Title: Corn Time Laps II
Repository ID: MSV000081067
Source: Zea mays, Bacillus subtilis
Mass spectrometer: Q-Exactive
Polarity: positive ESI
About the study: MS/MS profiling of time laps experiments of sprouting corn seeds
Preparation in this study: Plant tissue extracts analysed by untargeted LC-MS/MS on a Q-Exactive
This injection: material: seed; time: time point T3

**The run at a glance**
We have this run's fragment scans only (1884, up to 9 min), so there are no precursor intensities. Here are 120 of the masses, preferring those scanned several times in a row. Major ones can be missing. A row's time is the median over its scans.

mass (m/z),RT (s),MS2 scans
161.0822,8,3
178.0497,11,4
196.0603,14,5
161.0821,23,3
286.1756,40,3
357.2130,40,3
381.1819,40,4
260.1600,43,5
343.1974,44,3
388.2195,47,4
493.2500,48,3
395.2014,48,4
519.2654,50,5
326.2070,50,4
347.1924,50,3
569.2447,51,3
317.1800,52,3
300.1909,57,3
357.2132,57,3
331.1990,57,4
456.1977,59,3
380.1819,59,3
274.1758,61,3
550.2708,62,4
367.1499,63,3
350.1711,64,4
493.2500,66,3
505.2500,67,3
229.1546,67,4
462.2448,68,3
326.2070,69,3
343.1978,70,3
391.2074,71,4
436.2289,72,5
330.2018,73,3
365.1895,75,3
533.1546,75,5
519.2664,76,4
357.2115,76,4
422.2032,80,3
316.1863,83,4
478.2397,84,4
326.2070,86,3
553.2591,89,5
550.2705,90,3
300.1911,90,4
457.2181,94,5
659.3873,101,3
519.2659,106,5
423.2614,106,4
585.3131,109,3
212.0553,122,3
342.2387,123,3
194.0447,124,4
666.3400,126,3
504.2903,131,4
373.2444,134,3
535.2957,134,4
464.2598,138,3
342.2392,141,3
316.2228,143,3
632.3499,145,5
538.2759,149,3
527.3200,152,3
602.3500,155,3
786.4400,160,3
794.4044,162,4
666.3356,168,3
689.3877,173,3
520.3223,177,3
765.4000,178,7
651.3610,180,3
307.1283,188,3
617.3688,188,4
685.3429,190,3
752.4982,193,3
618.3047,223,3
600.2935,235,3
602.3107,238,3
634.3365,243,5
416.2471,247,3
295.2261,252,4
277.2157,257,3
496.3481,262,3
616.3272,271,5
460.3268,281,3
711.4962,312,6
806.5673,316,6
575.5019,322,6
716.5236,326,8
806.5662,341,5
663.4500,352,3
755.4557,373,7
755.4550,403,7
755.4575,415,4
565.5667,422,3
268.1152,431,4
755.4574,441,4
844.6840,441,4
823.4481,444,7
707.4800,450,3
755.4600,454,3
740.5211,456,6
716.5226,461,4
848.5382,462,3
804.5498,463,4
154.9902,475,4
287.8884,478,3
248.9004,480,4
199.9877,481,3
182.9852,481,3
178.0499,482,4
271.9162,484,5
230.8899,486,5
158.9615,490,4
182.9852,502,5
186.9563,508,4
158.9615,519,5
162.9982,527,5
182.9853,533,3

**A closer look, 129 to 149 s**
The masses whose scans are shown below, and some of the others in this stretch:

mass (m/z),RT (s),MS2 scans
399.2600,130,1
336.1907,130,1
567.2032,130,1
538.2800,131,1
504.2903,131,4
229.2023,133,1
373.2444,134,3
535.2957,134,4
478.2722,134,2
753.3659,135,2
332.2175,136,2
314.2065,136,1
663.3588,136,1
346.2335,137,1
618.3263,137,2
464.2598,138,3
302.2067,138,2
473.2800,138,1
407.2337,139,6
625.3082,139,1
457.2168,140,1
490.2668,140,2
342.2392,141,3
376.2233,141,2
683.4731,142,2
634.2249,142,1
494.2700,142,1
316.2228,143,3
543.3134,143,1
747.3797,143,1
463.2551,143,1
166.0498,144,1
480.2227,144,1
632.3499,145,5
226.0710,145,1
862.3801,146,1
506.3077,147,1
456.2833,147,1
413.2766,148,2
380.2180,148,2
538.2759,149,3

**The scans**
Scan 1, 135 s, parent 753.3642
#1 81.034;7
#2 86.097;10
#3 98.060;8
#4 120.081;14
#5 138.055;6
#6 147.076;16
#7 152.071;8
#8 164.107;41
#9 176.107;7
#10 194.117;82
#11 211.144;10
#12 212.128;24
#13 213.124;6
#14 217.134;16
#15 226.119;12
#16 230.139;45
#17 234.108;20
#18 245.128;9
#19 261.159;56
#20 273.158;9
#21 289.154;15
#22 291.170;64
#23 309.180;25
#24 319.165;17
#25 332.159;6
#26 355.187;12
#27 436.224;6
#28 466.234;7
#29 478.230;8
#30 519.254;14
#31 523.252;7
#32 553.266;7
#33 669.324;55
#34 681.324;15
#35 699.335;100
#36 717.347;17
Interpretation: Candidate ion formulas, none certain: C33H57N2O17+, score 0.13. Mass differences fit 2 H2O to 717.347, 3 H2O to 699.335. Fragments with one fitting formula: 120.081 C8H10N+, 86.097 C5H12N+.

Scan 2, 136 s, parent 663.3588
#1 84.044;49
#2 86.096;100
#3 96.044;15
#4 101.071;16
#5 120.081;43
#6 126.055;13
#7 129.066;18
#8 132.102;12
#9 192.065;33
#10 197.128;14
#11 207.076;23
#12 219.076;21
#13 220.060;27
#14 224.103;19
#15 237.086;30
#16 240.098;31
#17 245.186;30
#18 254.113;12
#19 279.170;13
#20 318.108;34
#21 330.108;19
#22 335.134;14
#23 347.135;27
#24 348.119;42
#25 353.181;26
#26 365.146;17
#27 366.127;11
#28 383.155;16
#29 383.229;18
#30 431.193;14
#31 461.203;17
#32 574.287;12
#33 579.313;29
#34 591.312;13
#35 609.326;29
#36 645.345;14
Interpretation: Mass differences fit 3 H2O to 609.326. Fragments with one fitting formula: 120.081 C8H10N+, 101.071 C4H9N2O+, 86.096 C5H12N+, 84.044 C4H6NO+. Possible markers: 120.081 (phenylalanine immonium), 86.096 (leucine or isoleucine immonium), 84.044 (glutamate or glutamine fragment).

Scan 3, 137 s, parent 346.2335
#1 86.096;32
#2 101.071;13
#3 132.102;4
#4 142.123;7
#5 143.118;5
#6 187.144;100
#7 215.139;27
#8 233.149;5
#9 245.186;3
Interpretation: Tentatively Thr-Ile-Leu, CCC(C)C(NC(=O)C(N)C(C)O)C(=O)NC(CC(C)C)C(=O)O or a related isomer (C16H31N3O5, [M+H]+). Class: Polypeptides.
Assigned peaks:
86.096 C5H12N+
101.071 C4H9N2O+
142.123 C8H16NO+
143.118 C7H15N2O+
187.144 C9H19N2O2+ (loss of C7H13NO3)
215.139 C10H19N2O3+ (loss of C6H13NO2)
233.149 C10H21N2O4+ (loss of C6H11NO)
Candidates for C16H31N3O5 [M+H]+, with the chance of each:
9% Thr-Ile-Leu, CCC(C)C(NC(=O)C(N)C(C)O)C(=O)NC(CC(C)C)C(=O)O
5% Thr-Ile-Ile, CCC(C)C(NC(=O)C(NC(=O)C(N)C(C)O)C(C)CC)C(=O)O
5% Thr-Leu-Leu, CC(C)CC(NC(=O)C(CC(C)C)NC(=O)C(N)C(C)O)C(=O)O
4% Thr-Leu-Ile, CCC(C)C(NC(=O)C(CC(C)C)NC(=O)C(N)C(C)O)C(=O)O
77% none of these

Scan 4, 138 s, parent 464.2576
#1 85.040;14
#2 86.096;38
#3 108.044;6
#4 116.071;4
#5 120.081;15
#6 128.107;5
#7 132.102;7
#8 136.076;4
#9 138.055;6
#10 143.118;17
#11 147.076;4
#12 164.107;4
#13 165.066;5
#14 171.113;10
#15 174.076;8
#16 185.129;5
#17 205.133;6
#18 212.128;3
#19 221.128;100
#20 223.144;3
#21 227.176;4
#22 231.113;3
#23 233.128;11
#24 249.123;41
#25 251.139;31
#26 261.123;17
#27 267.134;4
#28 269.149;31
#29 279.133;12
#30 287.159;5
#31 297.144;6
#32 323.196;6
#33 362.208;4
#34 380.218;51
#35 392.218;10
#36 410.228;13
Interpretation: Candidate ion formulas, none certain: C24H38N3O4S+, score 0.14. Mass differences fit 3 H2O to 410.228. Fragments with one fitting formula: 120.081 C8H10N+, 86.096 C5H12N+, 85.040 C3H5N2O+. Possible markers: 120.081 (phenylalanine immonium), 86.096 (leucine or isoleucine immonium).

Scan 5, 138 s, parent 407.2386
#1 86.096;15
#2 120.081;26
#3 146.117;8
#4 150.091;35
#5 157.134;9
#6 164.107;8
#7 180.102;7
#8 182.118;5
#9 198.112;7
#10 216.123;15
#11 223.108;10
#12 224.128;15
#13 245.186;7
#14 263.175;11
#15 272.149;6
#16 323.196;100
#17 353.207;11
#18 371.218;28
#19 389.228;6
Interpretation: Candidate ion formulas, none certain: C18H35N2O8+, score 0.43. Mass differences fit 2 H2O to 371.218, 3 H2O to 353.207. Fragments with one fitting formula: 120.081 C8H10N+, 86.096 C5H12N+. Possible markers: 120.081 (phenylalanine immonium), 86.096 (leucine or isoleucine immonium).

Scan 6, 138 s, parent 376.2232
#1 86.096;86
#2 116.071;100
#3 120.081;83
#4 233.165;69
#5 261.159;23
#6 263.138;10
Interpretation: Tentatively Leu-Phe-Pro, CC(C)CC(N)C(=O)NC(Cc1ccccc1)C(=O)N1CCCC1C(=O)O or a related isomer (C20H29N3O4, [M+H]+). Class: Carboxylic acids and derivatives.
Assigned peaks:
86.096 C5H12N+
116.071 C5H10NO2+
120.081 C8H10N+
233.165 C14H21N2O+ (loss of C6H9NO3)
261.159 C15H21N2O2+ (loss of C5H9NO2)
263.138 C14H19N2O3+ (loss of C6H11NO)
Candidates for C20H29N3O4 [M+H]+, with the chance of each:
25% Leu-Phe-Pro, CC(C)CC(N)C(=O)NC(Cc1ccccc1)C(=O)N1CCCC1C(=O)O
9% Ile-Phe-Pro, CCC(C)C(N)C(=O)NC(Cc1ccccc1)C(=O)N1CCCC1C(=O)O
4% Phe-Leu-Pro, CC(C)CC(NC(=O)C(N)Cc1ccccc1)C(=O)N1CCCC1C(=O)O
4% Phe-Ile-Pro, CCC(C)C(NC(=O)C(N)Cc1ccccc1)C(=O)N1CCCC1C(=O)O
58% none of these

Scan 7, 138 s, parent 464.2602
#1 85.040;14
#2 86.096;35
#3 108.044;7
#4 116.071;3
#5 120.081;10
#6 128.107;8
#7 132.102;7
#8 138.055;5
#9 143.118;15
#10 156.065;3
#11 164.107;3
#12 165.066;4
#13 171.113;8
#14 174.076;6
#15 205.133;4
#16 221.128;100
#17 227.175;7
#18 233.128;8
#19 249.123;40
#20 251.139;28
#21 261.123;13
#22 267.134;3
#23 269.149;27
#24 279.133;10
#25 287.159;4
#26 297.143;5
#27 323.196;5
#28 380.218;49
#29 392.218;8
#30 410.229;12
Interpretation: Mass differences fit 3 H2O to 410.229. Fragments with one fitting formula: 120.081 C8H10N+, 86.096 C5H12N+, 85.040 C3H5N2O+. Possible markers: 86.096 (leucine or isoleucine immonium).

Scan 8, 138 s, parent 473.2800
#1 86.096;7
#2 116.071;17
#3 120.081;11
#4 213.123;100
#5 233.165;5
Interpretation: Candidate ion formulas, none certain: C30H37N2O3+, score 0.16. Fragments with one fitting formula: 120.081 C8H10N+, 116.071 C5H10NO2+, 86.096 C5H12N+.

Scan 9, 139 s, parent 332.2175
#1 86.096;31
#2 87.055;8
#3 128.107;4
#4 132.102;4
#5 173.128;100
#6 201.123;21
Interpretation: C15H30N3O5+; most likely C15H29N3O5 as [M+H]+. No structure assigned.
Assigned peaks:
86.096 C5H12N+
87.055 C3H7N2O+
128.107 C7H14NO+
132.102 C6H14NO2+
173.128 C8H17N2O2+ (loss of C7H13NO3)
201.123 C9H17N2O3+ (loss of C6H13NO2)
Candidates for C15H29N3O5 [M+H]+, with the chance of each:
16% Ser-Ile-Ile, CCC(C)C(NC(=O)C(NC(=O)C(N)CO)C(C)CC)C(=O)O
10% Ser-Ile-Leu, CCC(C)C(NC(=O)C(N)CO)C(=O)NC(CC(C)C)C(=O)O
4% Ser-Leu-Leu, CC(C)CC(NC(=O)C(CC(C)C)NC(=O)C(N)CO)C(=O)O
4% Ser-Leu-Ile, CCC(C)C(NC(=O)C(CC(C)C)NC(=O)C(N)CO)C(=O)O
66% none of these

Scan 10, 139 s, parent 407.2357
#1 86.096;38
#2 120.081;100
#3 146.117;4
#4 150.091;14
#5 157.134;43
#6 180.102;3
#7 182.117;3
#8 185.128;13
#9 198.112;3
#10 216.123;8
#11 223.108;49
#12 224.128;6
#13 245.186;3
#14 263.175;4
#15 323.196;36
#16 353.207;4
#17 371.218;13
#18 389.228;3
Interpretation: Candidate ion formulas, none certain: C18H35N2O8+, score 0.23. Fragments with one fitting formula: 120.081 C8H10N+, 86.096 C5H12N+. Possible markers: 120.081 (phenylalanine immonium), 86.096 (leucine or isoleucine immonium).

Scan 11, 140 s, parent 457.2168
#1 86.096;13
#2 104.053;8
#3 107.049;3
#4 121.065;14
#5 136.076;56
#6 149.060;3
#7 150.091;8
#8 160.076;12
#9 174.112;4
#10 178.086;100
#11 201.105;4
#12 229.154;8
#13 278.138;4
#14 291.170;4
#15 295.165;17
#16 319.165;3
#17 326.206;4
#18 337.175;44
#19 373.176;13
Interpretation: C21H33N2O9+; most likely C21H32N2O9 as [M+H]+. No structure assigned.
Assigned peaks:
86.096 C5H12N+
121.065 C8H9O+
136.076 C8H10NO+
150.091 C9H12NO+
160.076 C10H10NO+
174.112 C8H16NO3+
178.086 C10H12NO2+
229.154 C11H21N2O3+
291.170 C16H23N2O3+ (loss of C5H10O6)
295.165 C15H23N2O4+ (loss of C6H10O5)
337.175 C17H25N2O5+ (loss of C4H8O4)
373.176 C20H25N2O5+

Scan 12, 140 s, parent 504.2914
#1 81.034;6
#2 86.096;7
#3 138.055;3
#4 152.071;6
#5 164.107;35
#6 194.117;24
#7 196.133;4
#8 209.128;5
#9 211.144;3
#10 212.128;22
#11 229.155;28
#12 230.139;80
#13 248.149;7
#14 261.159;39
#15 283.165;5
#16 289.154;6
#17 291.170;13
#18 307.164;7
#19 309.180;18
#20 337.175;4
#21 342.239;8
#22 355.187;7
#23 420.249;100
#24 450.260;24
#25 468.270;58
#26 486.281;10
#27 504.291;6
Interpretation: Ion formula probably C23H42N3O9+.
Assigned peaks:
81.034 C5H5O+
86.096 C5H12N+
152.071 C8H10NO2+
164.107 C10H14NO+
194.117 C11H16NO2+
209.128 C11H17N2O2+
212.128 C11H18NO3+
229.155 C11H21N2O3+
230.139 C11H20NO4+
248.149 C11H22NO5+
261.159 C15H21N2O2+
283.165 C14H23N2O4+
309.180 C16H25N2O4+ (loss of C7H17NO5)
342.239 C17H32N3O4+ (loss of C6H10O5)
355.187 C17H27N2O6+ (loss of C6H15NO3)
420.249 C22H34N3O5+
450.260 C23H36N3O6+ (loss of 3 H2O)
468.270 C23H38N3O7+ (loss of 2 H2O)
486.281 C23H40N3O8+ (loss of H2O)
504.291 precursor

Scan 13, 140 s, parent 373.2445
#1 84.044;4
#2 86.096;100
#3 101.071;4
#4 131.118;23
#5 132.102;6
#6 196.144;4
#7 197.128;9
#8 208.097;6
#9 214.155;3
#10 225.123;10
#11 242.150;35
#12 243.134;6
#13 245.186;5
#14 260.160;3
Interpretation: Tentatively Gln-Leu-Ile, CCC(C)C(NC(=O)C(CC(C)C)NC(=O)C(N)CCC(N)=O)C(=O)O or a related isomer (C17H32N4O5, [M+H]+).
Assigned peaks:
84.044 C4H6NO+
86.096 C5H12N+
131.118 C6H15N2O+
132.102 C6H14NO2+
197.128 C10H17N2O2+ (loss of C7H16N2O3)
225.123 C11H17N2O3+ (loss of C6H16N2O2)
242.150 C11H20N3O3+ (loss of C6H13NO2)
243.134 C11H19N2O4+ (loss of C6H14N2O)
245.186 C12H25N2O3+ (loss of C5H8N2O2)

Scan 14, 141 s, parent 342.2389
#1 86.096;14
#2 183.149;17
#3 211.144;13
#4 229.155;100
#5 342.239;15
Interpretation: [M+H]+, C17H31N3O4, CC(CC)C(NC(=O)C1CCCN1C(=O)C(N)C(C)CC)C(=O)O, diprotin A [level 2] Stereochemistry is not determined.
Assigned peaks:
86.096 C5H12N+
183.149 C10H19N2O+ (loss of C7H13NO3)
211.144 C11H19N2O2+ (loss of C6H13NO2)
229.155 C11H21N2O3+ (loss of C6H11NO)
342.239 precursor

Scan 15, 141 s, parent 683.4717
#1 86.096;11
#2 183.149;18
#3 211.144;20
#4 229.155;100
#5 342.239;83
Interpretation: Comes out with scan 14, and the two masses fit one molecule, C17H31N3O4, as [M+H]+ there and [2M+H]+ here. So this ion is probably C34H63N6O8+.
Assigned peaks:
86.096 C5H12N+
183.149 C10H19N2O+
211.144 C11H19N2O2+
229.155 C11H21N2O3+
342.239 C17H32N3O4+

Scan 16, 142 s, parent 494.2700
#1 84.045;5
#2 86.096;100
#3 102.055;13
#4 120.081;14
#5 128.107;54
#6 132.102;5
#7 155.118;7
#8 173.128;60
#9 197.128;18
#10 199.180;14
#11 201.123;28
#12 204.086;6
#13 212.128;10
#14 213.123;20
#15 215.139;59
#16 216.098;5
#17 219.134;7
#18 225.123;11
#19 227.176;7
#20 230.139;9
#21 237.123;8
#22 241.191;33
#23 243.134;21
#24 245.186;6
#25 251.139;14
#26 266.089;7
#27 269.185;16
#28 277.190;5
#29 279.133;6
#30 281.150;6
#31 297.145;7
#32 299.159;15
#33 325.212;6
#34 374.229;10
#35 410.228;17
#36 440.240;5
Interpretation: C21H40N3O10+; most likely C21H39N3O10 as [M+H]+. No structure assigned.
Assigned peaks:
84.045 C4H6NO+
86.096 C5H12N+
102.055 C4H8NO2+
120.081 C8H10N+
128.107 C7H14NO+
132.102 C6H14NO2+
155.118 C8H15N2O+
173.128 C8H17N2O2+
197.128 C10H17N2O2+
199.180 C11H23N2O+
201.123 C9H17N2O3+
204.086 C8H14NO5+
212.128 C11H18NO3+
213.123 C10H17N2O3+
215.139 C10H19N2O3+
216.098 C8H14N3O4+
219.134 C9H19N2O4+
225.123 C11H17N2O3+
227.176 C12H23N2O2+
230.139 C11H20NO4+
237.123 C12H17N2O3+
241.191 C13H25N2O2+
243.134 C11H19N2O4+
245.186 C12H25N2O3+
251.139 C13H19N2O3+
269.185 C14H25N2O3+
299.159 C14H23N2O5+ (loss of C7H17NO5)
325.212 C17H29N2O4+ (loss of C4H11NO6)
374.229 C17H32N3O6+ (loss of C4H8O4)
410.228 C20H32N3O6+
440.240 C21H34N3O7+ (loss of 3 H2O)

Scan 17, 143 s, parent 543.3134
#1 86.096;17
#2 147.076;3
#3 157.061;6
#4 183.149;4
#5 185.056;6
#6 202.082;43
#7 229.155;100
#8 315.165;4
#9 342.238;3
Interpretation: C24H43N6O8+; most likely C24H42N6O8 as [M+H]+. No structure assigned.
Assigned peaks:
86.096 C5H12N+
157.061 C6H9N2O3+
202.082 C7H12N3O4+
229.155 C11H21N2O3+
315.165 C13H23N4O5+

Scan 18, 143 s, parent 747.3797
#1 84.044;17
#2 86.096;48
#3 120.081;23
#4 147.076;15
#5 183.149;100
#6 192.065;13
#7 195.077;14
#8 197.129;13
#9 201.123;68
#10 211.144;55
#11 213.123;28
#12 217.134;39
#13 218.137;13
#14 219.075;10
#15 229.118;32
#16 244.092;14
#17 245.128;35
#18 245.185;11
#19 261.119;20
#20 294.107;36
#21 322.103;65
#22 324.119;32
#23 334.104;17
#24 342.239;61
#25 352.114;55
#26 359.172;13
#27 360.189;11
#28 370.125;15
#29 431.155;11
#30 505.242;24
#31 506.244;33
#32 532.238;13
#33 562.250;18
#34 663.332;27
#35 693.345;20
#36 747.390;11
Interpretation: Mass differences fit 3 H2O to 693.345. Fragments with one fitting formula: 120.081 C8H10N+, 86.096 C5H12N+, 84.044 C4H6NO+. Possible markers: 120.081 (phenylalanine immonium), 86.096 (leucine or isoleucine immonium), 84.044 (glutamate or glutamine fragment).

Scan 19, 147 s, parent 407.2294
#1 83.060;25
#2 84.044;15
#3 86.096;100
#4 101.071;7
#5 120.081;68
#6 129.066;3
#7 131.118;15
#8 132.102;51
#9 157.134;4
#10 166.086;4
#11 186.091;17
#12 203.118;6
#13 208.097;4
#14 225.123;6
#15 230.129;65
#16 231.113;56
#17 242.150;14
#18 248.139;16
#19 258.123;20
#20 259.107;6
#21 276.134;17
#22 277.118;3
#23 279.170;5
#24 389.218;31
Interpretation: Tentatively Gln-Leu-Phe, CC(C)CC(NC(=O)C(N)CCC(N)=O)C(=O)NC(Cc1ccccc1)C(=O)O or a related isomer (C20H30N4O5, [M+H]+). Class: Polypeptides.
Assigned peaks:
83.060 C4H7N2+
84.044 C4H6NO+
86.096 C5H12N+
101.071 C4H9N2O+
120.081 C8H10N+
131.118 C6H15N2O+
132.102 C6H14NO2+
157.134 C8H17N2O+
166.086 C9H12NO2+
186.091 C12H12NO+
203.118 C12H15N2O+
208.097 C11H14NO3+ (loss of C9H17N3O2)
225.123 C11H17N2O3+ (loss of C9H14N2O2)
230.129 C13H16N3O+ (loss of C7H15NO4)
231.113 C13H15N2O2+ (loss of C7H16N2O3)
242.150 C11H20N3O3+ (loss of C9H11NO2)
248.139 C13H18N3O2+ (loss of C7H13NO3)
258.123 C14H16N3O2+ (loss of C6H15NO3)
259.107 C14H15N2O3+ (loss of C6H16N2O2)
276.134 C14H18N3O3+ (loss of C6H13NO2)
279.170 C15H23N2O3+ (loss of C5H8N2O2)
389.218 C20H29N4O4+ (loss of H2O)
Candidates for C20H30N4O5 [M+H]+, with the chance of each:
21% Gln-Leu-Phe, CC(C)CC(NC(=O)C(N)CCC(N)=O)C(=O)NC(Cc1ccccc1)C(=O)O
7% Gln-Ile-Phe, CCC(C)C(NC(=O)C(N)CCC(N)=O)C(=O)NC(Cc1ccccc1)C(=O)O
72% none of these

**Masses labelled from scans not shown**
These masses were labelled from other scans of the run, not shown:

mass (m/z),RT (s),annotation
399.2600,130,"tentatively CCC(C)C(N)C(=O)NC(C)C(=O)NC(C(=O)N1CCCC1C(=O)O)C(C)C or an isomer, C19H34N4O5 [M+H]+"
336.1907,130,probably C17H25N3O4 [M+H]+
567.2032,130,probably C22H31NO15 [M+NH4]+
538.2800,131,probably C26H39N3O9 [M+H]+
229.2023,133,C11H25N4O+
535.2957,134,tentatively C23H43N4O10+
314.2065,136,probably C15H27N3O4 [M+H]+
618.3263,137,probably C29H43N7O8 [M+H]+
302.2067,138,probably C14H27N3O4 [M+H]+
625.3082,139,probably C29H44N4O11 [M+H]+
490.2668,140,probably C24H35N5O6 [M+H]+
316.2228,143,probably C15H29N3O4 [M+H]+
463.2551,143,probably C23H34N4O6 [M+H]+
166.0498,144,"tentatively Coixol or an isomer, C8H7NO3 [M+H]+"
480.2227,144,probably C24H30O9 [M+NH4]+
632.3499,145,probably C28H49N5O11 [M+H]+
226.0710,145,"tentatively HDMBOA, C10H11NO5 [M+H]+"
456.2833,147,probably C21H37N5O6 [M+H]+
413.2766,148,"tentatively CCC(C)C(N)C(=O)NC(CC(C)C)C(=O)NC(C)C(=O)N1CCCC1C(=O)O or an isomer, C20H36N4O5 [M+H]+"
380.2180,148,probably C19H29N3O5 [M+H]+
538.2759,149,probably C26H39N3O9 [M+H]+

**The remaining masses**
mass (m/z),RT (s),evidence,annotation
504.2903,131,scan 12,tentatively C23H42N3O9+
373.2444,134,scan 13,"tentatively Gln-Leu-Ile or an isomer, C17H32N4O5 [M+H]+"
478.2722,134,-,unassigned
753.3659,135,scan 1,unassigned
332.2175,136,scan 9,probably C15H29N3O5 [M+H]+
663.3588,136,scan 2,unassigned
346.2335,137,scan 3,"tentatively Thr-Ile-Leu or an isomer, C16H31N3O5 [M+H]+"
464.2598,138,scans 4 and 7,unassigned
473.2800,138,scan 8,unassigned
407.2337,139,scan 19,"tentatively Gln-Leu-Phe or an isomer, C20H30N4O5 [M+H]+"
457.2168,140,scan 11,probably C21H32N2O9 [M+H]+
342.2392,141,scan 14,"putatively diprotin A or an isomer, C17H31N3O4 [M+H]+"
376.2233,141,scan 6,"tentatively Leu-Phe-Pro or an isomer, C20H29N3O4 [M+H]+"
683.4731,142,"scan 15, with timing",probably [2M+H]+ of the molecule that gives 342.2392 (putatively diprotin A or an isomer)
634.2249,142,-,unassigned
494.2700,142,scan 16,probably C21H39N3O10 [M+H]+
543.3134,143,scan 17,probably C24H42N6O8 [M+H]+
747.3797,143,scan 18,unassigned
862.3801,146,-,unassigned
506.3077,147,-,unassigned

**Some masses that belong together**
- At 141 s, 2 masses probably come from one molecule, putatively diprotin A or an isomer (C17H31N3O4): 342.2392 [M+H]+ and 683.4731 [2M+H]+.